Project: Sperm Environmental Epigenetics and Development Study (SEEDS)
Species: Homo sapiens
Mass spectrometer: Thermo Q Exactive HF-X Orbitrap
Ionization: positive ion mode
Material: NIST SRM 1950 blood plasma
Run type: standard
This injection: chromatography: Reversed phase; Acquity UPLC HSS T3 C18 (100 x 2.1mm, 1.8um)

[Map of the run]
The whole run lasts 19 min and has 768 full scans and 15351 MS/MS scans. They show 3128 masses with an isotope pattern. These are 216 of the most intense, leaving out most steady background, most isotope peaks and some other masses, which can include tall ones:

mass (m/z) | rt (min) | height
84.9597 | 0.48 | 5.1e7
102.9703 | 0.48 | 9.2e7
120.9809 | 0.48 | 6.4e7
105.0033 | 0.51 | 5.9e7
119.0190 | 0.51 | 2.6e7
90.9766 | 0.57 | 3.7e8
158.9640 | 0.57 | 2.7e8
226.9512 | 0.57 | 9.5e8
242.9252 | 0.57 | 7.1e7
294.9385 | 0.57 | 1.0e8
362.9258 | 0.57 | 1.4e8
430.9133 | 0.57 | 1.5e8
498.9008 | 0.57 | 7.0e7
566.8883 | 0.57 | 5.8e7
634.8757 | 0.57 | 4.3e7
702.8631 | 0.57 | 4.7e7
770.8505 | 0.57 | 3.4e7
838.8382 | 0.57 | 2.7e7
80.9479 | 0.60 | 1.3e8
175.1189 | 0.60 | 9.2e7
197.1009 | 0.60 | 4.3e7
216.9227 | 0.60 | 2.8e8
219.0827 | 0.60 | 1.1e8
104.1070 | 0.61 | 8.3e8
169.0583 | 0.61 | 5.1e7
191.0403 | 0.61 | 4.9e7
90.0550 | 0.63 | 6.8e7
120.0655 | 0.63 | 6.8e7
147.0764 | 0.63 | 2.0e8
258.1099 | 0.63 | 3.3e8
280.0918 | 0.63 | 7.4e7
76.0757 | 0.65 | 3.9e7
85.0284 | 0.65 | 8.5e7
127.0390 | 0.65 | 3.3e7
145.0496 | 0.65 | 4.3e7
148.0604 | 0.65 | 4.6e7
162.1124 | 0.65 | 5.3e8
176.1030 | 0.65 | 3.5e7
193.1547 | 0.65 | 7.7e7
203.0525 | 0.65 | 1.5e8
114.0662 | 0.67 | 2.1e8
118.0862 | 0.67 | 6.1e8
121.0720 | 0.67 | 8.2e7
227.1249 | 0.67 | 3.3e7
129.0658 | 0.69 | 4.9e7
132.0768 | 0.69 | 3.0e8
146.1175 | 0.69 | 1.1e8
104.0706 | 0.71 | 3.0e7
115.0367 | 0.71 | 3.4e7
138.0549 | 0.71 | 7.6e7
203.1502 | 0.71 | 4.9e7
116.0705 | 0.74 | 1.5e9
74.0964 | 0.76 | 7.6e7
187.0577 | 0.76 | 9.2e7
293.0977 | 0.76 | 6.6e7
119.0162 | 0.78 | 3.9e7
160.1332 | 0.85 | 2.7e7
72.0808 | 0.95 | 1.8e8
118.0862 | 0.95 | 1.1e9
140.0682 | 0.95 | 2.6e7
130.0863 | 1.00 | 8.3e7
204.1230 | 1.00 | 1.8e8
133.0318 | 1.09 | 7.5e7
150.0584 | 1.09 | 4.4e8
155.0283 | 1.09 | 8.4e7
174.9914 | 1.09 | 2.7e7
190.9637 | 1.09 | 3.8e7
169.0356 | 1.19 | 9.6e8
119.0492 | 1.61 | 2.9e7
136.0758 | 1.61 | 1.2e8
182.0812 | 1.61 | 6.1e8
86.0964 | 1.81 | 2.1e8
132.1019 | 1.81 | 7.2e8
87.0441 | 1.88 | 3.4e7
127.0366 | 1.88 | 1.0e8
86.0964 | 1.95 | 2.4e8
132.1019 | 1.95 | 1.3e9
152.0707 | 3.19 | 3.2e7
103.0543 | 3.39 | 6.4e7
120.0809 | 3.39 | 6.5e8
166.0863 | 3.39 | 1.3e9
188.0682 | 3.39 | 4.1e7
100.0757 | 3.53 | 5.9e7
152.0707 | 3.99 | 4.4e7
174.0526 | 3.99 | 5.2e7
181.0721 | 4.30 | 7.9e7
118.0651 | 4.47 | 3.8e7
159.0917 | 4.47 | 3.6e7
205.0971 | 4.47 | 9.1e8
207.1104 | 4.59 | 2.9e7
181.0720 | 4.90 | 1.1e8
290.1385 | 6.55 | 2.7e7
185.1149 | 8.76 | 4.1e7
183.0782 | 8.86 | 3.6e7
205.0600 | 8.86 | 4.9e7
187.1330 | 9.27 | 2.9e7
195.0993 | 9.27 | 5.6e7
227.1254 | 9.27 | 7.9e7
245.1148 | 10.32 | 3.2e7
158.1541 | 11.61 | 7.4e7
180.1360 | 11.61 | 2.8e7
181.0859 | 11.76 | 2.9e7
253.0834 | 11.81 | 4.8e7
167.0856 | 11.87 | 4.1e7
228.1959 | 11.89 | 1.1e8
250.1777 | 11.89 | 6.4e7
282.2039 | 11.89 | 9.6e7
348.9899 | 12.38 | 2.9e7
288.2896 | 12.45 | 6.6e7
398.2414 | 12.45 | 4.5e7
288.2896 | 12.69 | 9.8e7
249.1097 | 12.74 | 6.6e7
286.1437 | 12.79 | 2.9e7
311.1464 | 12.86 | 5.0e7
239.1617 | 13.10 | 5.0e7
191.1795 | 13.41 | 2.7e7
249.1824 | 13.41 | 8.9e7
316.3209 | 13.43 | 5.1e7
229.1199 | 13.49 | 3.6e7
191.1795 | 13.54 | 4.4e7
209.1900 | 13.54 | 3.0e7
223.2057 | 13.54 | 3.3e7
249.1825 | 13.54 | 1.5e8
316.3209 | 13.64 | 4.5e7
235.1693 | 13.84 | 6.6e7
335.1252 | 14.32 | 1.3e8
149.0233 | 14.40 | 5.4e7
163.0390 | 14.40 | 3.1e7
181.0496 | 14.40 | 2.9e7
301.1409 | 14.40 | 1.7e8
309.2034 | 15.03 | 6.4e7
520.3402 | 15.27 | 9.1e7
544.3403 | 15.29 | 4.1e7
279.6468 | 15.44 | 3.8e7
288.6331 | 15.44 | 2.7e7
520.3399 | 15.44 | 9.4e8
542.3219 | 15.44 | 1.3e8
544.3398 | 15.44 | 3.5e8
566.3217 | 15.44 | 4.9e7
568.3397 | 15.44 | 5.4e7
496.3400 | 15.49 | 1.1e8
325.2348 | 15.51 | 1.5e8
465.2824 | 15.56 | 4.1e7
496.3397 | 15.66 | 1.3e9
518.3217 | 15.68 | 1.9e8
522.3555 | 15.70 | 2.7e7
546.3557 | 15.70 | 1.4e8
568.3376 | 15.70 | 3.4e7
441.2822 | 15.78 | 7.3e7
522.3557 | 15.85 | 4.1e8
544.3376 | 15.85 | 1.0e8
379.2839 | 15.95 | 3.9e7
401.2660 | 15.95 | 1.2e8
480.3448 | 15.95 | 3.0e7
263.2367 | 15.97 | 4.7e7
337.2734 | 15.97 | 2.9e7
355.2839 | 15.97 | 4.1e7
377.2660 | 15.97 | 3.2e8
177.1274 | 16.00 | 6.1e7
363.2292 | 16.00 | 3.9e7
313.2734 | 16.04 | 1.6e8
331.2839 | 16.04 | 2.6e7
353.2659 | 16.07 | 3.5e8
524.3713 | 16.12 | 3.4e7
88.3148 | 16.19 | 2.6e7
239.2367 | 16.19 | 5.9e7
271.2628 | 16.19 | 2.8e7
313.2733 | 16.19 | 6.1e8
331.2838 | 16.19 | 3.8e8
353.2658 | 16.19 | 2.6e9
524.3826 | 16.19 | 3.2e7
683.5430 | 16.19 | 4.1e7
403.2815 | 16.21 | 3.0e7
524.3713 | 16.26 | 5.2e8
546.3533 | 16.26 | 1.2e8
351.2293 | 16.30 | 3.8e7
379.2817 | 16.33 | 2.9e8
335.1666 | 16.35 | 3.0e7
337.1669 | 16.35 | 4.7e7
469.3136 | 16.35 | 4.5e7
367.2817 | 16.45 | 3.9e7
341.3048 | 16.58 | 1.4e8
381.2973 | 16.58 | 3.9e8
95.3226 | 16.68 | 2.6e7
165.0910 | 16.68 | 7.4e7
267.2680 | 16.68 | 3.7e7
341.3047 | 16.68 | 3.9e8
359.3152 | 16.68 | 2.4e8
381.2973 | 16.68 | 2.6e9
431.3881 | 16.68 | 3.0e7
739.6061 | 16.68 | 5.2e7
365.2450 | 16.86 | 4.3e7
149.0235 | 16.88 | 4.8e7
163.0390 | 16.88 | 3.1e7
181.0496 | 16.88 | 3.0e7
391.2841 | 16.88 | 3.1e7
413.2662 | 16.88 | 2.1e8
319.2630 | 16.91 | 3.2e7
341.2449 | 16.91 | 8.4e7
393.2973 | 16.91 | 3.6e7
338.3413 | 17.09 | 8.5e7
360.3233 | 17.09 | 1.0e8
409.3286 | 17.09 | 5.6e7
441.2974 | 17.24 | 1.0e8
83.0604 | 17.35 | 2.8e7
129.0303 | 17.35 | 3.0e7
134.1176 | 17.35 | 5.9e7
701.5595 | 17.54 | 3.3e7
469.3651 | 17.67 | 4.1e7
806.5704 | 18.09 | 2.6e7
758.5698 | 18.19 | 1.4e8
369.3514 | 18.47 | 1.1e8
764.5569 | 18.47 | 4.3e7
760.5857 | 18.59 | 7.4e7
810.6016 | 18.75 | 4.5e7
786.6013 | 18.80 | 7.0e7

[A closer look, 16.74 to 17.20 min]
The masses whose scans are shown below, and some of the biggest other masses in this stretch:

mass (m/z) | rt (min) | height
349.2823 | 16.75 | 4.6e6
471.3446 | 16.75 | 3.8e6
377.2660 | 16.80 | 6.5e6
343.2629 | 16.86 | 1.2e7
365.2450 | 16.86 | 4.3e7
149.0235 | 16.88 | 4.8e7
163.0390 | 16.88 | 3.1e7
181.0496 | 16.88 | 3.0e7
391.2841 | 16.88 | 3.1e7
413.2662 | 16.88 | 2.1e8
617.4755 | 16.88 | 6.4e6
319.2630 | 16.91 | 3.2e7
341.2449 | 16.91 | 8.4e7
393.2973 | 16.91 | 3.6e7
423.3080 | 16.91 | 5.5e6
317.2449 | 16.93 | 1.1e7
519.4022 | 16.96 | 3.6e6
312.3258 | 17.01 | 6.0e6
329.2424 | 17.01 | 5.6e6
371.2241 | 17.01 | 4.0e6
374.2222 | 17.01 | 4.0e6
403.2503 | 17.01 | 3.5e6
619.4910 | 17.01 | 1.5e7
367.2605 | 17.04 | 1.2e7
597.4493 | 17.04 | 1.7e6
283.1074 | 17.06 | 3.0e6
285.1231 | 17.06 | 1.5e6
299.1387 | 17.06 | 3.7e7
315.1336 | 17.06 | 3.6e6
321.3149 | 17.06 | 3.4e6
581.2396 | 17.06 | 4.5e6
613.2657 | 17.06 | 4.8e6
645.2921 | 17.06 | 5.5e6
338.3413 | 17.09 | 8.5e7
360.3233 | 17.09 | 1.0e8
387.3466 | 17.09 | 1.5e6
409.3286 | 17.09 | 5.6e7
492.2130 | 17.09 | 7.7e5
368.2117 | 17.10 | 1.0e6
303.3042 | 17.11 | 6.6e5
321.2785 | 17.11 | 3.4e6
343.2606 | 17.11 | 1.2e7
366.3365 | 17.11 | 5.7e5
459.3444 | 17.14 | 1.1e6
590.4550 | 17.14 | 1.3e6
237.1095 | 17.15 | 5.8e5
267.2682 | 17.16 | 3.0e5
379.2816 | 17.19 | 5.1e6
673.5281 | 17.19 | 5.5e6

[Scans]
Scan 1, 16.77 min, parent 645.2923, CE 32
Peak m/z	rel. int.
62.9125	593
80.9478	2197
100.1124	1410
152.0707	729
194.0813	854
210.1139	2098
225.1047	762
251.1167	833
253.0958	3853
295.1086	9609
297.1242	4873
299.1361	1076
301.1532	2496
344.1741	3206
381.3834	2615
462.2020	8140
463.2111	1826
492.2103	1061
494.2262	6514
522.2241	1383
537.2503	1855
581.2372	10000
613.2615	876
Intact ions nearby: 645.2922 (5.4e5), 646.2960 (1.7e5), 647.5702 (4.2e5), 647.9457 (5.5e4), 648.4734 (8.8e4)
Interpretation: C35H41N4O8+; most likely C35H40N4O8 as [M+H]+. No structure assigned. Confidence 0.72.
Chance of each structure for C35H40N4O8 [M+H]+:
  0.18 C=CC1=C(C)C(=C(OC)c2[nH]c(C(OC)c3[nH]c(C=C4NC(=O)C(C)=C4C=C)c(C)c3CCC(=O)O)c(CCC(=O)O)c2C)NC1=O
  0.82 none of these
Peak formulas, by exact mass:
  100.1124: C6H14N+
  152.0707: C8H10NO2+
  194.0813: C10H12NO3+
  295.1086: C17H15N2O3+
  297.1242: C17H17N2O3+
  344.1741: C19H24N2O4+•
  462.2020: C26H28N3O5+
  463.2111: C28H31O6+
  522.2241: C28H32N3O7+

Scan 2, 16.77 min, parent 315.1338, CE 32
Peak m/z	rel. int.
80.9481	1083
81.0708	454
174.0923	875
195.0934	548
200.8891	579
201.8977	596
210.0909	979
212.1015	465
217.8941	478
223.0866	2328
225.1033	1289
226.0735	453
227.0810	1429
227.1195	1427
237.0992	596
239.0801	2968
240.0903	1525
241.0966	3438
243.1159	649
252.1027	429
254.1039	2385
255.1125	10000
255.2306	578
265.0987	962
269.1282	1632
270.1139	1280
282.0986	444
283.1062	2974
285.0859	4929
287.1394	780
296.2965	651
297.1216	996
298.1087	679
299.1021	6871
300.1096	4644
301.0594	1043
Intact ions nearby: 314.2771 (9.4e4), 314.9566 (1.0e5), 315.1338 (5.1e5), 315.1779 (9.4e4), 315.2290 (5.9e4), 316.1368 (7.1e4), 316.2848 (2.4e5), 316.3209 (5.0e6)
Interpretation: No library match. No formula scored well. Losses from the precursor: CH2O2 to 269.1282, C2H4O2 to 255.1125.

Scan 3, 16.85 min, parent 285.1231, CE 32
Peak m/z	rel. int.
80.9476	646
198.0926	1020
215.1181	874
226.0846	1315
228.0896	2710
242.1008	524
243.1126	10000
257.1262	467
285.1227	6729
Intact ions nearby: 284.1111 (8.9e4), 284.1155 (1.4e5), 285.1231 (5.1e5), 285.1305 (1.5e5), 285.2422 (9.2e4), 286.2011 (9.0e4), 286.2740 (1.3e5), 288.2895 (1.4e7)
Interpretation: C16H17N2O3+; most likely C16H16N2O3 as [M+H]+. No structure assigned. Confidence 0.75.
Peak formulas, by exact mass:
  215.1181: C13H15N2O+
  228.0896: C13H12N2O2+•
  243.1126: C14H15N2O2+
  285.1227: C16H17N2O3+ (precursor)

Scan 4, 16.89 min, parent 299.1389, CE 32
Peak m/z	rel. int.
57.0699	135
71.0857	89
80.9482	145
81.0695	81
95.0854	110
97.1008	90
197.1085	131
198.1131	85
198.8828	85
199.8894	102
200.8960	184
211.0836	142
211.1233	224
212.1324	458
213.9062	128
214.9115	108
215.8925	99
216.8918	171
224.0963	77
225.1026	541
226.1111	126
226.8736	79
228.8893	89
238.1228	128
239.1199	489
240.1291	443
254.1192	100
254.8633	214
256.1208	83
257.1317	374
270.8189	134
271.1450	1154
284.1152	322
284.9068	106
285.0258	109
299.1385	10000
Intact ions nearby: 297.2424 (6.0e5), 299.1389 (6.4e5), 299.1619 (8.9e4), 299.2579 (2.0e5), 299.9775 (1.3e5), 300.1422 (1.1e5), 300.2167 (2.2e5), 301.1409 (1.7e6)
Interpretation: Composition C17H19N2O3+; not identified further. A better scan would help confirm this.

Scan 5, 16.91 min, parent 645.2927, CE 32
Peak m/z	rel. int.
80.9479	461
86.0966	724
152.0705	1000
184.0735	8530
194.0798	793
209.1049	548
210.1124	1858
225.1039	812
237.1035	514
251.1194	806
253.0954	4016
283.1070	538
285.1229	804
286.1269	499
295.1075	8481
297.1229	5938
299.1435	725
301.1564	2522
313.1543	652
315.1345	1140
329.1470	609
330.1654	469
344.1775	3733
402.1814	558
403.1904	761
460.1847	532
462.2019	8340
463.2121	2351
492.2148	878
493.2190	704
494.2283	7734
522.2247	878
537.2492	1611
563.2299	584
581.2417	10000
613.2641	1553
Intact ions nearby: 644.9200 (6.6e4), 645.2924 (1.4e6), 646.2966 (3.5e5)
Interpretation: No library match. No formula scored well. Fragments with one fitting formula: 152.0705 C8H10NO2+, 86.0966 C5H12N+.

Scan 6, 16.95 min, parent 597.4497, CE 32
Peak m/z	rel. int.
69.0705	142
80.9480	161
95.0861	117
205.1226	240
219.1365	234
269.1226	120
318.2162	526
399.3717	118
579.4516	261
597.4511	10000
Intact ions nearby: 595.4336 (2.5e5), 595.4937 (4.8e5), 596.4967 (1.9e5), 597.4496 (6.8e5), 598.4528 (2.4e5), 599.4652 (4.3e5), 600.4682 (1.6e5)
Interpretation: Ion formula probably C36H62NaO5+.
Peak formulas, by exact mass:
  69.0705: C5H9+
  95.0861: C7H11+
  205.1226: C13H17O2+
  219.1365: C12H20NaO2+
  597.4511: C36H62NaO5+ (precursor)

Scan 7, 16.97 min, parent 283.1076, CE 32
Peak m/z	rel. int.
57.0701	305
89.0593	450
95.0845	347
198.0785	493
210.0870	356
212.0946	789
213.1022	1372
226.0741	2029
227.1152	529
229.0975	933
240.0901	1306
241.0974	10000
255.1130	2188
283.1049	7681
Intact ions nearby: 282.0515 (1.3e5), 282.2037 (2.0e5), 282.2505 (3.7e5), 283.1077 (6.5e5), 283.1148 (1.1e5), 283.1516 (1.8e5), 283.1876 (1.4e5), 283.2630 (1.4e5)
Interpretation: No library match. Candidate ion formulas, none certain: C16H15N2O3+ 0.91. The first would be C16H14N2O3 as [M+H]+. Assuming C16H15N2O3+: assigned ions: 255.1130 C15H15N2O2+, 241.0974 C14H13N2O2+, 229.0975 C13H13N2O2+, 213.1022 C13H13N2O+. Losses from the precursor: C2H2O to 241.0974. The spectrum may be mixed.

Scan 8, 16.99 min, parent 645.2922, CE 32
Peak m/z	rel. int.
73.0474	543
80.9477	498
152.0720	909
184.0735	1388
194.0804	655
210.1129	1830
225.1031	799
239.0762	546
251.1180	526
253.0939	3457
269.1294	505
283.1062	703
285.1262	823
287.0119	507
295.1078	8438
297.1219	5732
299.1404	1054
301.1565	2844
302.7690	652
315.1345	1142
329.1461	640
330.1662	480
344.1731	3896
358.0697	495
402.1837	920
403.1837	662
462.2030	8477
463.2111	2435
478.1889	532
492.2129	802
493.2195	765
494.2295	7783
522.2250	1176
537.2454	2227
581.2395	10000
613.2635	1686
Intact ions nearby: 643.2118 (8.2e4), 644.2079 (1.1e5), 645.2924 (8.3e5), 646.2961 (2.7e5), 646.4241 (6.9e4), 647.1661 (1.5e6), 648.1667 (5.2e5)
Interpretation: C35H41N4O8+; most likely C35H40N4O8 as [M+H]+. No structure assigned. Confidence 0.73.
Chance of each structure for C35H40N4O8 [M+H]+:
  0.18 C=CC1=C(C)C(=C(OC)c2[nH]c(C(OC)c3[nH]c(C=C4NC(=O)C(C)=C4C=C)c(C)c3CCC(=O)O)c(CCC(=O)O)c2C)NC1=O
  0.82 none of these
Peak formulas, by exact mass:
  194.0804: C10H12NO3+
  210.1129: C11H16NO3+
  225.1031: C14H13N2O+
  239.0762: C8H15O8+
  251.1180: C16H15N2O+
  253.0939: C10H13N4O4+
  269.1294: C16H17N2O2+
  295.1078: C17H15N2O3+
  301.1565: C20H19N3+•
  315.1345: C17H19N2O4+
  329.1461: C13H21N4O6+
  330.1662: C14H24N3O6+
  344.1731: C19H24N2O4+•
  403.1837: C16H27N4O8+
  462.2030: C26H28N3O5+
  463.2111: C28H31O6+
  492.2129: C27H30N3O6+
  494.2295: C27H32N3O6+
  581.2395: C33H33N4O6+

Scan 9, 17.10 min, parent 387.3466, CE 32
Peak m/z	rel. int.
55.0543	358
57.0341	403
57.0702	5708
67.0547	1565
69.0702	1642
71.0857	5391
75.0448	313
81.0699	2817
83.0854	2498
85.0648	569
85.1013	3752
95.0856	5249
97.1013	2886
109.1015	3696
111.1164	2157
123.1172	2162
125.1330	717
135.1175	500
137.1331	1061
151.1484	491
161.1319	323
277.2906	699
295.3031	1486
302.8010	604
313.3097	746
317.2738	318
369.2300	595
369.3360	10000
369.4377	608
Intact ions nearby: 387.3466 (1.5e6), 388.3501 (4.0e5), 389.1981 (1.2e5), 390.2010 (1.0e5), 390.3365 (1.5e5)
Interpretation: Tentatively the lipid MG 20:0 (C23H46O4, [M+H]+). Confidence 0.66.
Peak formulas, by exact mass:
  57.0341: C3H5O+
  57.0702: C4H9+
  67.0547: C5H7+
  69.0702: C5H9+
  71.0857: C5H11+
  81.0699: C6H9+
  83.0854: C6H11+
  85.0648: C5H9O+
  85.1013: C6H13+
  95.0856: C7H11+
  97.1013: C7H13+
  109.1015: C8H13+
  111.1164: C8H15+
  123.1172: C9H15+
  125.1330: C9H17+
  135.1175: C10H15+
  137.1331: C10H17+
  151.1484: C11H19+
  313.3097: C20H41O2+
  369.3360: C23H45O3+

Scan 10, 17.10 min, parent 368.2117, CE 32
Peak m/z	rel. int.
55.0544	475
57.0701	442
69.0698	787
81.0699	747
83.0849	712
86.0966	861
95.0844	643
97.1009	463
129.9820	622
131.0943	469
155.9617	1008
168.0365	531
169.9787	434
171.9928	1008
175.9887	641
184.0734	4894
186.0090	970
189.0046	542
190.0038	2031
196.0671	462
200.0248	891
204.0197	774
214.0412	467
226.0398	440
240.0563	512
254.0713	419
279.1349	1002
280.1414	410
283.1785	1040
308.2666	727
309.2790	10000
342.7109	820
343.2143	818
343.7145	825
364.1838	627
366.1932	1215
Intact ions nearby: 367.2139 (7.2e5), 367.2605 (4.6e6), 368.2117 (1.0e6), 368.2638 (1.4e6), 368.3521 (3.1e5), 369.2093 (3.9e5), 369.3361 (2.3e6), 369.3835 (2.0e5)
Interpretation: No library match. No formula scored well. Fragments with one fitting formula: 86.0966 C5H12N+, 81.0699 C6H9+, 69.0698 C5H9+. The spectrum may be mixed.

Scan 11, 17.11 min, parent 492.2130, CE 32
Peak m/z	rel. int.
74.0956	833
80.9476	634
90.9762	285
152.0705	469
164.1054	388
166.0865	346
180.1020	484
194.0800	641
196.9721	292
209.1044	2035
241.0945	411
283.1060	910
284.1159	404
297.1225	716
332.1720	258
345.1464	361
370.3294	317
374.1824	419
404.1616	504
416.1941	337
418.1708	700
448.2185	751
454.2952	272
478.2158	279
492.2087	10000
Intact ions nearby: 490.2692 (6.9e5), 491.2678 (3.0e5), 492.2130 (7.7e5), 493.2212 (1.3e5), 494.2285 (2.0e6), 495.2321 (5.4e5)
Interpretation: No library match. No formula scored well. Fragments with one fitting formula: 166.0865 C9H12NO2+, 152.0705 C8H10NO2+.

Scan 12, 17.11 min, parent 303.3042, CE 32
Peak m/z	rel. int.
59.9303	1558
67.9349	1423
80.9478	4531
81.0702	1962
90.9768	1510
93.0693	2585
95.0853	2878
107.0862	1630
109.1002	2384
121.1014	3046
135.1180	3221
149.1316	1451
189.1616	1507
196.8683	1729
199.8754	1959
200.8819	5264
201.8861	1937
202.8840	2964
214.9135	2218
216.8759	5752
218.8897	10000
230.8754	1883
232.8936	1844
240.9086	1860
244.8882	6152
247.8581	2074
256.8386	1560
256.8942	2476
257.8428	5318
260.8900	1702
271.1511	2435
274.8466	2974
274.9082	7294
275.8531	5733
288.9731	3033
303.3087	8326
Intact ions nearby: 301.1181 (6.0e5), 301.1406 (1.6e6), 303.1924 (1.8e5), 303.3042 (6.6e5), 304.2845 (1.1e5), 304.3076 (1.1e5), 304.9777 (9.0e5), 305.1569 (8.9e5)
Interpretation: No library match. No formula scored well. Fragments with one fitting formula: 121.1014 C9H13+, 95.0853 C7H11+, 81.0702 C6H9+.

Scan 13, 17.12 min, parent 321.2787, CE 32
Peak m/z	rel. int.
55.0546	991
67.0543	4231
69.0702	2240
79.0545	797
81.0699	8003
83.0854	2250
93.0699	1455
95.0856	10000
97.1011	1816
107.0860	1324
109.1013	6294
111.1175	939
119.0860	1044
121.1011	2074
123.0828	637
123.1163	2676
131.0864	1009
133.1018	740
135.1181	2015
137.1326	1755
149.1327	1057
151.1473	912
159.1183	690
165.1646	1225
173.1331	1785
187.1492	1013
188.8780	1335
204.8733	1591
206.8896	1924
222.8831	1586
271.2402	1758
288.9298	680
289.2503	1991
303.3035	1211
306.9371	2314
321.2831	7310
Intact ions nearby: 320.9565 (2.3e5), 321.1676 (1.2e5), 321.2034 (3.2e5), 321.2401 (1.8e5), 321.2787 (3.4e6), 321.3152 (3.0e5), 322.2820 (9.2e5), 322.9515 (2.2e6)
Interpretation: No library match. Candidate ion formulas, none certain: C21H37O2+ 0.75. The first would be C21H36O2 as [M+H]+. Assuming C21H37O2+: assigned product ions: 173.1331 C13H17+, 165.1646 C12H21+, 151.1473 C11H19+, 149.1327 C11H17+, 137.1326 C10H17+, 133.1018 C10H13+, 131.0864 C10H11+, 123.1163 C9H15+, 121.1011 C9H13+, 119.0860 C9H11+, 111.1175 C8H15+, 109.1013 C8H13+, 107.0860 C8H11+, 97.1011 C7H13+, 95.0856 C7H11+, 93.0699 C7H9+, 83.0854 C6H11+, 81.0699 C6H9+, 79.0545 C6H7+, 69.0702 C5H9+, 67.0543 C5H7+, 55.0546 C4H7+.

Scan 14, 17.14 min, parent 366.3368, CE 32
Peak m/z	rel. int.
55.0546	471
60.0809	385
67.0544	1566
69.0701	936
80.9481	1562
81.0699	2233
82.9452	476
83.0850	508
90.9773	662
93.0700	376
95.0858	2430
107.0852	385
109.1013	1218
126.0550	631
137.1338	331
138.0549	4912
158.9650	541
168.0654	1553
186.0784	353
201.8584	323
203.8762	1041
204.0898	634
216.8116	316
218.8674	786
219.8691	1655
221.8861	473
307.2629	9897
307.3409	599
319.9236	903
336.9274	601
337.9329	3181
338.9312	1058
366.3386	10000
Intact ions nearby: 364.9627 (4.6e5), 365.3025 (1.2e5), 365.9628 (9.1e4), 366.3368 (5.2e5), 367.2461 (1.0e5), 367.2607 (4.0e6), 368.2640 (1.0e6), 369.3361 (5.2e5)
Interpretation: C23H44NO2+; most likely C23H44NO2 as [M]+. No structure assigned. Confidence 0.87.
Peak formulas, by exact mass:
  55.0546: C4H7+
  67.0544: C5H7+
  69.0701: C5H9+
  81.0699: C6H9+
  83.0850: C6H11+
  95.0858: C7H11+
  109.1013: C8H13+
  126.0550: C6H8NO2+
  307.2629: C20H35O2+
  366.3386: C23H44NO2+ (precursor)

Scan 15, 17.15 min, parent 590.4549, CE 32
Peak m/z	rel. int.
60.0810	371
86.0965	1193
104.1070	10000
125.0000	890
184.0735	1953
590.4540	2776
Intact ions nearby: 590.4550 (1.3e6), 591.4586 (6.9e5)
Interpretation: Tentatively the lipid LPC O-24:2 (C32H64NO6P, [M+H]+). Confidence 0.67.
Peak formulas, by exact mass:
  86.0965: C5H12N+
  104.1070: C5H14NO+
  125.0000: C2H6O4P+
  184.0735: C5H15NO4P+
  590.4540: C32H65NO6P+ (precursor)

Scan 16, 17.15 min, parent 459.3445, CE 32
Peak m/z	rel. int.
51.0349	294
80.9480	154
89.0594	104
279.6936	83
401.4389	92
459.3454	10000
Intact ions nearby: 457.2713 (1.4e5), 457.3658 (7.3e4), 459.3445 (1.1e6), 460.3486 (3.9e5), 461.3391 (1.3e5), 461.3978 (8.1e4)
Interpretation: Composition C27H48NaO4+; not identified further. Possibly formed in the source.

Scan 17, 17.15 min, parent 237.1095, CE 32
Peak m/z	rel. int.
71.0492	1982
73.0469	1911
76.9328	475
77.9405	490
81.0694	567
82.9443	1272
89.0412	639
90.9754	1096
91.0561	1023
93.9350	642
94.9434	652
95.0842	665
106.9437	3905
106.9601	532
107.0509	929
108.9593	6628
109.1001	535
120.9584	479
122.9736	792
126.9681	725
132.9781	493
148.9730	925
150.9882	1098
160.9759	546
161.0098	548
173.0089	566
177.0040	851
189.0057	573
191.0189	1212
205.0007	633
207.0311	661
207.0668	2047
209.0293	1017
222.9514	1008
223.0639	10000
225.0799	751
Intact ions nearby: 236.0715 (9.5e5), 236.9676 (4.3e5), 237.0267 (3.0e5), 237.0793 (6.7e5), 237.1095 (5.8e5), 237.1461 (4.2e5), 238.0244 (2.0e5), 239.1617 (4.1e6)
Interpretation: Likely siloxane background ion. A better scan would help confirm this. Confidence 0.93. The spectrum may be mixed.

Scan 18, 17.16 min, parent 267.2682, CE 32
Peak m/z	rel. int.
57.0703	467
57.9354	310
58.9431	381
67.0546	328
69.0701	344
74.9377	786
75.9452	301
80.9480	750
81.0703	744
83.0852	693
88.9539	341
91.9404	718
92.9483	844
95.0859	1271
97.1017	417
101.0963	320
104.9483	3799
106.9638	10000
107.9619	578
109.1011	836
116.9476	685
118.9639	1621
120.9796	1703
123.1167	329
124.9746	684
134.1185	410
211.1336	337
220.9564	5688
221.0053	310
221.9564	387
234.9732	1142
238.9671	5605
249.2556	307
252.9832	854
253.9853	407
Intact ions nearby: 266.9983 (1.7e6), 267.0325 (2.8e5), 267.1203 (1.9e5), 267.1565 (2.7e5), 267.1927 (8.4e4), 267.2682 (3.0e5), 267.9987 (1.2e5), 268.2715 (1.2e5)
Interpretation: Ion formula probably C18H35O+. Some main peaks are unassigned, so the spectrum may be mixed. The spectrum may be mixed.

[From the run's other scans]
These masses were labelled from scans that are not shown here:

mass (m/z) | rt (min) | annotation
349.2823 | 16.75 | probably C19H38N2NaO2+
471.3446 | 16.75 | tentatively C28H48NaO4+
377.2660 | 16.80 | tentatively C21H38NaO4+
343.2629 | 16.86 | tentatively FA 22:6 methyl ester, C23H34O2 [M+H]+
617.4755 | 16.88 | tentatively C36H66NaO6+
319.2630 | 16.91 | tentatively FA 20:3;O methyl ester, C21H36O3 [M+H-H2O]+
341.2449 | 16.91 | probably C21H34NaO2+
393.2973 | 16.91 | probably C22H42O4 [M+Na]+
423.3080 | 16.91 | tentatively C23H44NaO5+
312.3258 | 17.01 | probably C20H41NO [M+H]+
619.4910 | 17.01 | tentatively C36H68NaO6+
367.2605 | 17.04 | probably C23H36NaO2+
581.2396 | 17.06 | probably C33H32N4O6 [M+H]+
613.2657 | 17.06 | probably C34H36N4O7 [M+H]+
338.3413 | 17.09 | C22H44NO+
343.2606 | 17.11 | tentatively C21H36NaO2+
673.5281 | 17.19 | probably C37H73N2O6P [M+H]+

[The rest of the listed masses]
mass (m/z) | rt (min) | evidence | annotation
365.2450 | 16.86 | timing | probably [M+Na]+ of the molecule that gives 343.2629 (tentatively FA 22:6 methyl ester)
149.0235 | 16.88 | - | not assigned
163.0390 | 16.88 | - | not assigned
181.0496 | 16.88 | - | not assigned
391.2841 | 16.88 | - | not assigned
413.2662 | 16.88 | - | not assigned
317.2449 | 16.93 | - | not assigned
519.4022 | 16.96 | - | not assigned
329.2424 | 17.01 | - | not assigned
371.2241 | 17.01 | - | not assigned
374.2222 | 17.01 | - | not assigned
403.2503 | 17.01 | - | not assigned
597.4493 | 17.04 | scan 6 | tentatively C36H62NaO5+
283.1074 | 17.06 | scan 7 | not assigned
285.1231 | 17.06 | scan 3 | probably C16H16N2O3 [M+H]+
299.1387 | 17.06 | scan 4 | probably C17H19N2O3+
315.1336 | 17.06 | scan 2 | not assigned
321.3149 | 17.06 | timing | probably [M+H-NH3]+ of the molecule that gives 338.3413 (C22H43NO)
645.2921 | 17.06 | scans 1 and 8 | probably C35H40N4O8 [M+H]+
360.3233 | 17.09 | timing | probably [M+Na]+ of the molecule that gives 338.3413 (C22H43NO)
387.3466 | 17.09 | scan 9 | tentatively MG 20:0, C23H46O4 [M+H]+
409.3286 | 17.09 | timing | probably [M+Na]+ of the molecule that gives 387.3466 (tentatively MG 20:0)
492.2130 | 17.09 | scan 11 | not assigned
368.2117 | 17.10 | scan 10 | not assigned
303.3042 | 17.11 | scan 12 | not assigned
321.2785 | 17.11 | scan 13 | not assigned
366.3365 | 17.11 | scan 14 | probably C23H44NO2 [M]+
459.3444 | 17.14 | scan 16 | probably C27H48NaO4+
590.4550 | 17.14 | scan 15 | tentatively LPC O-24:2, C32H64NO6P [M+H]+
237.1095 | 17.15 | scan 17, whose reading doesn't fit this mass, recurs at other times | not assigned (perhaps background, or a peak's tail)
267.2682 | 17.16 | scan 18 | tentatively C18H35O+ (the spectrum may be mixed)
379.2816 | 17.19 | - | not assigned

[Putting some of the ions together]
- At 16.86 min, 2 masses probably come from one molecule, tentatively FA 22:6 methyl ester (C23H34O2): 343.2629 [M+H]+ and 365.2450 [M+Na]+.
- At 17.09 min, 2 masses probably come from one molecule, tentatively MG 20:0 (C23H46O4): 387.3466 [M+H]+ and 409.3286 [M+Na]+.
- At 17.09 min, 3 masses probably come from one molecule, C22H43NO: 338.3413 [M+H]+, 360.3233 [M+Na]+ and 321.3149 [M+H-NH3]+.